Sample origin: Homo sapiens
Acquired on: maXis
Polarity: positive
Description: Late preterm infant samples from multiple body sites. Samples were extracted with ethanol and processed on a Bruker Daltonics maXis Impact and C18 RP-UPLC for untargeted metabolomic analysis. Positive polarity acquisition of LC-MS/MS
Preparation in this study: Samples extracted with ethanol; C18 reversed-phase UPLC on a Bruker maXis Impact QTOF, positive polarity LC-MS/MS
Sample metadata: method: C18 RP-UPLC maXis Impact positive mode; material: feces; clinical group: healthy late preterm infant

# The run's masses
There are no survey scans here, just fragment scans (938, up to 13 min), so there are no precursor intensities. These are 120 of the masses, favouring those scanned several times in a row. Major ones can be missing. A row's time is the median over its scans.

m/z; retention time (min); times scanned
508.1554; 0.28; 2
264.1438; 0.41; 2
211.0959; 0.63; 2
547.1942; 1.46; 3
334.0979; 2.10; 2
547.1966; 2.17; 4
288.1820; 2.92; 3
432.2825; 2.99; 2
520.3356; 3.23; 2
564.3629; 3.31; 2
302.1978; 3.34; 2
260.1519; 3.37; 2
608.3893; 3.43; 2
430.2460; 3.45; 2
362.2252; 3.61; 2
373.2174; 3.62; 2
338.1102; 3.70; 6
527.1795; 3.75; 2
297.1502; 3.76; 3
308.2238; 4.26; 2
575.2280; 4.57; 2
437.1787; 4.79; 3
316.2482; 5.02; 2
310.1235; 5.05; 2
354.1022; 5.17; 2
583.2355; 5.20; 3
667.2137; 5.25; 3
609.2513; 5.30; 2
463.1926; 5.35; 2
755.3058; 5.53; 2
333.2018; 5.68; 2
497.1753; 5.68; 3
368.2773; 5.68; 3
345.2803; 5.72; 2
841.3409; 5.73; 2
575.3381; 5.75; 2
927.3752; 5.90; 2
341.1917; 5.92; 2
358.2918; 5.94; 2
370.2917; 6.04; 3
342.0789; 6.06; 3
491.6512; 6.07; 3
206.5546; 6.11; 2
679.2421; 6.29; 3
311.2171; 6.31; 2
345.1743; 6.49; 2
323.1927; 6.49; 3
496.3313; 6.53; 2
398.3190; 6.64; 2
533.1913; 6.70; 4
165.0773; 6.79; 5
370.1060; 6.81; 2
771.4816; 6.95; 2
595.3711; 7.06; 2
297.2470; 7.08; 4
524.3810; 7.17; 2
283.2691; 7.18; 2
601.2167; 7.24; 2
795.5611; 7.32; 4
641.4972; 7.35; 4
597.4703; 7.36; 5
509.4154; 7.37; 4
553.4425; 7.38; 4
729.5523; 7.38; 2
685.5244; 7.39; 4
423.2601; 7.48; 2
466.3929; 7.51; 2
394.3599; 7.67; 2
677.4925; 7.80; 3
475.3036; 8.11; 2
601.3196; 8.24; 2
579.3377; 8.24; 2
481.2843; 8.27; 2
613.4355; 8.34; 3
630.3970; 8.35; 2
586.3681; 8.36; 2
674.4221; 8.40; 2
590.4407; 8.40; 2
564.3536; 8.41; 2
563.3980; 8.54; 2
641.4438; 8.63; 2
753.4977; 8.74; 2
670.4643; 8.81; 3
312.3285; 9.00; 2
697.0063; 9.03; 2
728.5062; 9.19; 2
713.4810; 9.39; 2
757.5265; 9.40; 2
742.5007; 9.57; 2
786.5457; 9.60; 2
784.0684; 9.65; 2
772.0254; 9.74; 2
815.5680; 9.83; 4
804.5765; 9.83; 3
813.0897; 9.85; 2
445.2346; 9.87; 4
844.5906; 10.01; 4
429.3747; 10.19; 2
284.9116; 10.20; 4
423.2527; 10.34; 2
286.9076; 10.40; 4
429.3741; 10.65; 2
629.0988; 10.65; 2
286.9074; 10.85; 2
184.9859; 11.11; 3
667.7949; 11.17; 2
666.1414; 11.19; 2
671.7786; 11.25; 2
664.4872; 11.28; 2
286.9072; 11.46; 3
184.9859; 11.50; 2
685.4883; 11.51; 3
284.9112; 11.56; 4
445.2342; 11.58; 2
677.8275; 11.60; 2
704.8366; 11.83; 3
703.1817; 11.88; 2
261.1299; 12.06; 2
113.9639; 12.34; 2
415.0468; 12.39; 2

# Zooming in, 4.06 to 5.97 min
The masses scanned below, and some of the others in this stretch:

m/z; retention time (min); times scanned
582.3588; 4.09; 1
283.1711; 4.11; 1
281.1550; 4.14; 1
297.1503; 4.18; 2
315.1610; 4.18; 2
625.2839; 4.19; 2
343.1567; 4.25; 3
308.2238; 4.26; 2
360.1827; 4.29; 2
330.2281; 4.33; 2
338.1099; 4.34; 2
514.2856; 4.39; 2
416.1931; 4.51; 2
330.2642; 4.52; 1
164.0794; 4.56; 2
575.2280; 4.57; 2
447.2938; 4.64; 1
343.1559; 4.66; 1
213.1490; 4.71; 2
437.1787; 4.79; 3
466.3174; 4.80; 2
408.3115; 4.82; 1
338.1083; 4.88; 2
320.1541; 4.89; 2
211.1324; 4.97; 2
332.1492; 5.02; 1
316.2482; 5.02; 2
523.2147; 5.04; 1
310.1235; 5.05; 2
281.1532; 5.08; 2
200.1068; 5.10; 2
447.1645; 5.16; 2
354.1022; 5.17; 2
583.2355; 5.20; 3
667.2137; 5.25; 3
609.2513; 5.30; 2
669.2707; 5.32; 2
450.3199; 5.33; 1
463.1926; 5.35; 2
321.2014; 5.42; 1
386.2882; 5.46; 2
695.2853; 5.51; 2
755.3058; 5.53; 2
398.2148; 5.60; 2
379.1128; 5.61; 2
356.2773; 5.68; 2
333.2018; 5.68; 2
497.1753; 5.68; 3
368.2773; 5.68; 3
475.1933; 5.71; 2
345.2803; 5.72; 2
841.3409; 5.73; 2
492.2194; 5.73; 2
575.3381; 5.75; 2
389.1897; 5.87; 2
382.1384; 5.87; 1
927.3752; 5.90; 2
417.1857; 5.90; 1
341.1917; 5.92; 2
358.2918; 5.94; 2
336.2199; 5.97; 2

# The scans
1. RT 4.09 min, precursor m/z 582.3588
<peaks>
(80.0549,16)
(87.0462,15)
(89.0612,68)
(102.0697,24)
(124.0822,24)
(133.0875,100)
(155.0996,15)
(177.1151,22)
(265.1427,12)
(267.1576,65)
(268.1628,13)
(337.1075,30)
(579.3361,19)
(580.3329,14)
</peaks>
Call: Ion formula probably C38H48NO4+. This ion alone may not settle the call. (p = 0.71)

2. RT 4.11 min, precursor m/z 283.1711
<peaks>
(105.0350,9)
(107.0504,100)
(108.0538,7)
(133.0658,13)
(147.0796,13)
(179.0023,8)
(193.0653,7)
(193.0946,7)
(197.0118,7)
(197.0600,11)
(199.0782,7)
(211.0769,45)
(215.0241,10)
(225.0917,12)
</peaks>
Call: Ion formula probably C19H23O2+. A better scan would help confirm this. (p = 0.61)

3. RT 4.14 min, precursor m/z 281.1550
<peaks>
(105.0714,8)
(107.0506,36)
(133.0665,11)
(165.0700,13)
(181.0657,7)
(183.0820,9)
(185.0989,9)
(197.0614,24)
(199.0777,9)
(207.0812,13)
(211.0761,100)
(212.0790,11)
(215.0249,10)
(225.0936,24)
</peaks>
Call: Precursor loses C4H8 to 225.0936. Assigned product ions: 225.0936 C15H13O2+, 211.0761 C14H11O2+, 207.0812 C15H11O+, 197.0614 C13H9O2+, 165.0700 C13H9+, 107.0506 C7H7O+. Likely formula C19H20O2 ([M+H]+, ion C19H21O2+). (p = 0.75).
Candidates for C19H20O2 [M+H]+, with the chance of each: 0.07 Oc1ccc2cc1-c1cc(ccc1O)CCCC=CCC2 (in silico); 0.04 Oc1ccc2cc1Oc1ccc(cc1)CCCC=CCC2; 0.89 none of these

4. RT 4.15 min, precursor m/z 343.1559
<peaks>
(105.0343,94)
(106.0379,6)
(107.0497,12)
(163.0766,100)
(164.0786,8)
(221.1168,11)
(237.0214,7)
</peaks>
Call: [M+H]+ of C20H22O5; best candidate, uncertain: Di(propylene glycol) dibenzoate, CC(COCC(C)OC(=O)c1ccccc1)OC(=O)c1ccccc1. (p = 0.58).
Candidates for C20H22O5 [M+H]+, with the chance of each: 0.58 Di(propylene glycol) dibenzoate, CC(COCC(C)OC(=O)c1ccccc1)OC(=O)c1ccccc1; 0.11 2-(2-benzoyloxypropoxy)propyl benzoate, CC(COC(=O)c1ccccc1)OCC(C)OC(=O)c1ccccc1; 0.10 3-(3-benzoyloxypropoxy)propyl benzoate, O=C(OCCCOCCCOC(=O)c1ccccc1)c1ccccc1; 0.09 2-(1-benzoyloxypropan-2-yloxy)propyl benzoate, CC(COC(=O)c1ccccc1)OC(C)COC(=O)c1ccccc1; 0.12 none of these

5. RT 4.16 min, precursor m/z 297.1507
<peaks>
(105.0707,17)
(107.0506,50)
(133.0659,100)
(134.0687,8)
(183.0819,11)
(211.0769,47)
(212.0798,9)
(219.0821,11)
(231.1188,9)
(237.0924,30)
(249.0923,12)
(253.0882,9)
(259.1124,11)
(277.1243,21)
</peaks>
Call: Ion formula probably C19H21O3+. A better scan would help confirm this. (p = 0.82)

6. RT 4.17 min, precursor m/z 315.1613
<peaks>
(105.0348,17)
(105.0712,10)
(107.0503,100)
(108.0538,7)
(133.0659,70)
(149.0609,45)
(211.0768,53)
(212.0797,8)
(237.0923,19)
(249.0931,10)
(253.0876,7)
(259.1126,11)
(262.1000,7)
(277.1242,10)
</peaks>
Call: Ion formula probably C19H23O4+. This ion alone may not settle the call. (p = 0.70)

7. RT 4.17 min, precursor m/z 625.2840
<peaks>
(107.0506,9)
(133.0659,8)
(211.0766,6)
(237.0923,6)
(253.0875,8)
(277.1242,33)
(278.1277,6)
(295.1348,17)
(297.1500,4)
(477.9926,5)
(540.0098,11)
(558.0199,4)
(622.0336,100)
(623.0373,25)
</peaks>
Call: The ion is C38H41O8+. A better scan would help confirm this. Much of the strong signal is not assigned to this ion.

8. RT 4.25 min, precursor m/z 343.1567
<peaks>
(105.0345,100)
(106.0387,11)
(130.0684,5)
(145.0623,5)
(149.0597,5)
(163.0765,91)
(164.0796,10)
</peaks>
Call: Fragments: 163.0765 C10H11O2+, 149.0597 C9H9O2+, 105.0345 C7H5O+. [M+H]+ of C20H22O5; best candidate, uncertain: Di(propylene glycol) dibenzoate, CC(COCC(C)OC(=O)c1ccccc1)OC(=O)c1ccccc1. (p = 0.59).
Candidates for C20H22O5 [M+H]+, with the chance of each: 0.59 Di(propylene glycol) dibenzoate, CC(COCC(C)OC(=O)c1ccccc1)OC(=O)c1ccccc1; 0.11 2-(2-benzoyloxypropoxy)propyl benzoate, CC(COC(=O)c1ccccc1)OCC(C)OC(=O)c1ccccc1; 0.10 3-(3-benzoyloxypropoxy)propyl benzoate, O=C(OCCCOCCCOC(=O)c1ccccc1)c1ccccc1; 0.09 2-(1-benzoyloxypropan-2-yloxy)propyl benzoate, CC(COC(=O)c1ccccc1)OC(C)COC(=O)c1ccccc1; 0.11 none of these

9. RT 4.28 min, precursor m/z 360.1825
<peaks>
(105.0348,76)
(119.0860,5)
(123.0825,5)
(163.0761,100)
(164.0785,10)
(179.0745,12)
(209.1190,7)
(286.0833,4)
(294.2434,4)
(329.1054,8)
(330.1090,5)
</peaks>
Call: Peaks explained: 163.0761 C10H11O2+, 105.0348 C7H5O+. [M+NH4]+ of C20H22O5; best candidate, uncertain: Di(propylene glycol) dibenzoate, CC(COCC(C)OC(=O)c1ccccc1)OC(=O)c1ccccc1. (p = 0.61). Class: Benzene and substituted derivatives.
Candidates for C20H22O5 [M+NH4]+, with the chance of each: 0.61 Di(propylene glycol) dibenzoate, CC(COCC(C)OC(=O)c1ccccc1)OC(=O)c1ccccc1; 0.14 2-(2-benzoyloxypropoxy)propyl benzoate, CC(COC(=O)c1ccccc1)OCC(C)OC(=O)c1ccccc1; 0.06 2-(1-benzoyloxypropan-2-yloxy)propyl benzoate, CC(COC(=O)c1ccccc1)OC(C)COC(=O)c1ccccc1; 0.04 3-(3-benzoyloxypropoxy)propyl benzoate, O=C(OCCCOCCCOC(=O)c1ccccc1)c1ccccc1; 0.15 none of these

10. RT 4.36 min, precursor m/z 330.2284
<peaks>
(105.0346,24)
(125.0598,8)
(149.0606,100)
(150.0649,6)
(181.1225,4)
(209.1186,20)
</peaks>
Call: Likely formula C17H28O5 ([M+NH4]+, ion C17H32NO5+). A better scan would help confirm this. (p = 0.70)

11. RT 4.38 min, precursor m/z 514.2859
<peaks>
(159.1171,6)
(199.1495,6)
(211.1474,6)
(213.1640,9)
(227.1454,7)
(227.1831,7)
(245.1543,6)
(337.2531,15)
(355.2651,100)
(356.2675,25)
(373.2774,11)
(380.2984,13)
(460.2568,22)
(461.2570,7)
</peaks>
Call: Precursor loses 3 H2O to 460.2568. Ion formula probably C26H44NO7S+. A better scan would help confirm this. (p = 0.84)

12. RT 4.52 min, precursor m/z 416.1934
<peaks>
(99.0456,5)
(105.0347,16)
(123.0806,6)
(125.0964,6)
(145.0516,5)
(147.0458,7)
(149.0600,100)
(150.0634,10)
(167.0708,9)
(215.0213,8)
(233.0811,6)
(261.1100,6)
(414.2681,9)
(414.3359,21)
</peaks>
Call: Ion formula probably C19H30NO9+. (p = 0.67).
Candidates for C19H26O9 [M+NH4]+, with the chance of each: 0.17 O=C(O)CCC(=O)OCCOCCOCCOCCOC(=O)c1ccccc1 (in silico); 0.83 none of these

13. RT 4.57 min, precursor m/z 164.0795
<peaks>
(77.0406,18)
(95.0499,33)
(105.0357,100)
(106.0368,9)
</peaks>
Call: Likely formula C10H10O2 ([M+H]+, ion C10H11O2+). What was isolated is the M+1 isotope of that ion. (p = 0.72)

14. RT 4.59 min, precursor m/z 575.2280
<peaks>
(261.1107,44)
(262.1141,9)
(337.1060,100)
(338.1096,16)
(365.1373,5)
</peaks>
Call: Ion formula probably C31H36NaO9+. (p = 0.60)

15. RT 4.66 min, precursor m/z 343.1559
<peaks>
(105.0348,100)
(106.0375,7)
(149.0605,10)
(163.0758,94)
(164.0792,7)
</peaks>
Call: [M+H]+ of C20H22O5; best candidate, uncertain: Di(propylene glycol) dibenzoate, CC(COCC(C)OC(=O)c1ccccc1)OC(=O)c1ccccc1. (p = 0.59). Class: Benzene and substituted derivatives.
Candidates for C20H22O5 [M+H]+, with the chance of each: 0.59 Di(propylene glycol) dibenzoate, CC(COCC(C)OC(=O)c1ccccc1)OC(=O)c1ccccc1; 0.11 2-(2-benzoyloxypropoxy)propyl benzoate, CC(COC(=O)c1ccccc1)OCC(C)OC(=O)c1ccccc1; 0.10 3-(3-benzoyloxypropoxy)propyl benzoate, O=C(OCCCOCCCOC(=O)c1ccccc1)c1ccccc1; 0.09 2-(1-benzoyloxypropan-2-yloxy)propyl benzoate, CC(COC(=O)c1ccccc1)OC(C)COC(=O)c1ccccc1; 0.11 none of these

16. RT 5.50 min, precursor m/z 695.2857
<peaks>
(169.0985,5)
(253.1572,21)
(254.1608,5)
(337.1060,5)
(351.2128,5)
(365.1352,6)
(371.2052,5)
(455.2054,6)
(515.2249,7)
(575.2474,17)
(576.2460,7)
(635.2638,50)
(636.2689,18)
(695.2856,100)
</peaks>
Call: Precursor loses C2H4O2 to 635.2638, C6H12O6 to 515.2249. Ion formula probably C32H48NaO15+. (p = 0.58)

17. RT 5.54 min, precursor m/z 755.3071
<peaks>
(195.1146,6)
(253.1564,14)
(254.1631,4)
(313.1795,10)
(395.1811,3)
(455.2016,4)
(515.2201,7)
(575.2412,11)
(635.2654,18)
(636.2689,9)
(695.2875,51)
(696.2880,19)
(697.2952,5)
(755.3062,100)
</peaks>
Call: Precursor loses C2H4O2 to 695.2875, C6H12O6 to 575.2412. Ion formula probably C34H52NaO17+. (p = 0.67)

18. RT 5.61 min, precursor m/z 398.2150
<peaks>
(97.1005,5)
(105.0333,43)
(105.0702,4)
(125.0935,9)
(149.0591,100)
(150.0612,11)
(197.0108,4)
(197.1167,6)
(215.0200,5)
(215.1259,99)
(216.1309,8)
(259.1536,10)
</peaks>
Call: Likely formula C20H28O7 ([M+NH4]+, ion C20H32NO7+). A better scan would help confirm this. (p = 0.85).
Candidates for C20H28O7 [M+NH4]+, with the chance of each: 0.11 O=C(O)CCCCCCCC(=O)OCCOCCOC(=O)c1ccccc1 (in silico); 0.89 none of these

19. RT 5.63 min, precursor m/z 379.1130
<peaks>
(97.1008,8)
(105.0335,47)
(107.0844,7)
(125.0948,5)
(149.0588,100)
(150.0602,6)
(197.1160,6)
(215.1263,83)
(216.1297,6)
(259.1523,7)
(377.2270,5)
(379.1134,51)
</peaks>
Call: Ion formula probably C20H20NaO6+. A better scan would help confirm this. (p = 0.62)

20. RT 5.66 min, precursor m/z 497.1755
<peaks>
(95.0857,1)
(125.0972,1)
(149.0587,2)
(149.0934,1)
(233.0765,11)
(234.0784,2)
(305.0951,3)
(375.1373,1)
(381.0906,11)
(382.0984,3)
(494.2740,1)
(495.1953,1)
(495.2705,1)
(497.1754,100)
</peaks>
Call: Likely formula C25H30O9 ([M+Na]+, ion C25H30NaO9+).

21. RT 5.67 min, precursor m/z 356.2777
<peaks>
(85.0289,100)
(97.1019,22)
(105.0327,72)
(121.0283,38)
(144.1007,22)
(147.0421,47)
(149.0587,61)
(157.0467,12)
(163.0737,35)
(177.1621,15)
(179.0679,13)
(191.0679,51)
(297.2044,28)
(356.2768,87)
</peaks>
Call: Precursor loses C3H9N to 297.2044. The ion is C20H38NO4+. A better scan would help confirm this. (p = 0.95)

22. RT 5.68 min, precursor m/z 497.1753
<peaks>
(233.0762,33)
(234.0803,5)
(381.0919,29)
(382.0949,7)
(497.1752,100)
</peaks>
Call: Likely formula C25H30O9 ([M+Na]+, ion C25H30NaO9+).

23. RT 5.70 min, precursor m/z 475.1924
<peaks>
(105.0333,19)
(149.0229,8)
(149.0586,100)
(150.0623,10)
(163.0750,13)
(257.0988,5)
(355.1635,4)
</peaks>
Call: Elutes with scan 20, and the two masses fit one molecule, C25H30O9, as [M+Na]+ there and [M+H]+ here. So this ion is probably C25H31O9+.

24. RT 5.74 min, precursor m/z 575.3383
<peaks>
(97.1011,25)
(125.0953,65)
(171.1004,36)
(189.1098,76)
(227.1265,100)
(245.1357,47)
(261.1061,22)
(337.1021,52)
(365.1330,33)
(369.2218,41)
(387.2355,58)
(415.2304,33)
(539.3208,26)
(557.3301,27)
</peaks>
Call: Precursor loses H2O to 557.3301, 2 H2O to 539.3208. Fragment formulas: 387.2355 C20H35O7+, 245.1357 C19H17+, 227.1265 C12H19O4+, 125.0953 C8H13O+. Ion formula probably C29H51O11+.

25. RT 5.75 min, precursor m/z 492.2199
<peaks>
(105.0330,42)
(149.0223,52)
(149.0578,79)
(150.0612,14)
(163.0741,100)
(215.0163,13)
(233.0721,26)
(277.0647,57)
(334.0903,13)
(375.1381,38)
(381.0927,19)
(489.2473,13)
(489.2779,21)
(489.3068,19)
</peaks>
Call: Appears at about the same time as scan 20, and together they fit one molecule, C25H30O9, as [M+Na]+ there and [M+NH4]+ here. The ion is then C25H34NO9+.

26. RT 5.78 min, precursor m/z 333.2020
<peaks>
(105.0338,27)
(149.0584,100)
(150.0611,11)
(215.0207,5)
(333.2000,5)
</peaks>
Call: Ion formula probably C18H30NaO4+. This ion alone may not settle the call. (p = 0.70)

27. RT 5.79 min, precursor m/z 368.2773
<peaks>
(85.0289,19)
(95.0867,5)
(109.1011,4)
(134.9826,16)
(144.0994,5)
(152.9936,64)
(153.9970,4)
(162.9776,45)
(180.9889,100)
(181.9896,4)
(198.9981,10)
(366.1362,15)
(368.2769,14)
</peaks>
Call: Ion formula probably C21H38NO4+. A better scan would help confirm this. Much of the strong signal is not assigned to this ion.

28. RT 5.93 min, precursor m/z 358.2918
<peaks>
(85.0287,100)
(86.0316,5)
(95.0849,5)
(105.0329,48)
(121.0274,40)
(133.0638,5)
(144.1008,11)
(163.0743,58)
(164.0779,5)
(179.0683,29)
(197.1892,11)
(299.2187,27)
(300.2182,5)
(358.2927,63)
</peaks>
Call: Precursor loses C3H9N to 299.2187. Ion formula probably C20H40NO4+. A better scan would help confirm this. (p = 0.84)

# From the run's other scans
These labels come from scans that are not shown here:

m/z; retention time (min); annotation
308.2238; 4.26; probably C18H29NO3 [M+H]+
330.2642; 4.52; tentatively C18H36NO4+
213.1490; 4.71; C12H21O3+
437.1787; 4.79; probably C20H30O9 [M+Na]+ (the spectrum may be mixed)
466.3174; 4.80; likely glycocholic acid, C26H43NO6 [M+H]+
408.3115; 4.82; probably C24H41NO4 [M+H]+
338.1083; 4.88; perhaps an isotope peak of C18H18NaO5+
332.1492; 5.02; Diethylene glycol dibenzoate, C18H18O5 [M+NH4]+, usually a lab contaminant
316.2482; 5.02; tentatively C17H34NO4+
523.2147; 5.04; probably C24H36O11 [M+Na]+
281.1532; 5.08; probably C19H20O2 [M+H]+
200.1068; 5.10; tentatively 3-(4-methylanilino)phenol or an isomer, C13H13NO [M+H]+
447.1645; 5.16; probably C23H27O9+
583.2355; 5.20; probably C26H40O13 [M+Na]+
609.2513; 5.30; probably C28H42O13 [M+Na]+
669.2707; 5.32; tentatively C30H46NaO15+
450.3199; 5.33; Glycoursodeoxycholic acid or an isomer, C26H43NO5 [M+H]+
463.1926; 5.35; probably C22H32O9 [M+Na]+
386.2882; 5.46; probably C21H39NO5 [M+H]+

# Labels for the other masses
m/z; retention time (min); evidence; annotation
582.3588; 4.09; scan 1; tentatively C38H48NO4+
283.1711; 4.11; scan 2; tentatively C19H23O2+
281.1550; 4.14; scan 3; probably C19H20O2 [M+H]+
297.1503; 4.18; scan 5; tentatively C19H21O3+
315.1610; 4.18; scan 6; tentatively C19H23O4+
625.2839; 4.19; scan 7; probably C38H41O8+ (the spectrum may be mixed)
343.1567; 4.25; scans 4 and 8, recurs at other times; tentatively Di(propylene glycol) dibenzoate, C20H22O5 [M+H]+, usually a lab contaminant (perhaps background, or a peak's tail)
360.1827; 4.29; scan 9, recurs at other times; tentatively Di(propylene glycol) dibenzoate, C20H22O5 [M+NH4]+, usually a lab contaminant (perhaps background, or a peak's tail)
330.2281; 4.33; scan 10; probably C17H28O5 [M+NH4]+
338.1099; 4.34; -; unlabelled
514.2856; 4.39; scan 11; tentatively C26H44NO7S+
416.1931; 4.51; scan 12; tentatively C19H30NO9+
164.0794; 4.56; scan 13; perhaps an isotope peak of C10H11O2+
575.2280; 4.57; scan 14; tentatively C31H36NaO9+
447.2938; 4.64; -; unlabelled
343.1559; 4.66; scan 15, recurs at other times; tentatively Di(propylene glycol) dibenzoate, C20H22O5 [M+H]+, usually a lab contaminant (perhaps background, or a peak's tail)
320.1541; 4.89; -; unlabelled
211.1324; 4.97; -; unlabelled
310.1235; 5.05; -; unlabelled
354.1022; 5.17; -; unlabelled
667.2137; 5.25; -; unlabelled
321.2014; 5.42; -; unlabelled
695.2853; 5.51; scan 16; tentatively C32H48NaO15+
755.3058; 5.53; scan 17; tentatively C34H52NaO17+
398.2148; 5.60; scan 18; probably C20H28O7 [M+NH4]+
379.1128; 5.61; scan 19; tentatively C20H20NaO6+
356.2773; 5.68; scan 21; probably C20H38NO4+
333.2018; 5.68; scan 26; tentatively C18H30NaO4+
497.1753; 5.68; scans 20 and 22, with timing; probably [M+Na]+ of the molecule that gives 475.1933 (C25H30O9)
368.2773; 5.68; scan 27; tentatively C21H38NO4+ (the spectrum may be mixed)
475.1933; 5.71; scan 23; probably C25H30O9 [M+H]+
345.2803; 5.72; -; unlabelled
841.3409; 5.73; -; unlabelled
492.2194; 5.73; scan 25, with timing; probably [M+NH4]+ of the molecule that gives 475.1933 (C25H30O9)
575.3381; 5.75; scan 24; tentatively C29H51O11+
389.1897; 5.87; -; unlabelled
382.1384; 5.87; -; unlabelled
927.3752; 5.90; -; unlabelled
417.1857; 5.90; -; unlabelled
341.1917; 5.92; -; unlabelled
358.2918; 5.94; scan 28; tentatively C20H40NO4+
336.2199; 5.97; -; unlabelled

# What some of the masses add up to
- At 5.71 min, 3 masses probably come from one molecule, C25H30O9: 475.1933 [M+H]+, 497.1753 [M+Na]+ and 492.2194 [M+NH4]+.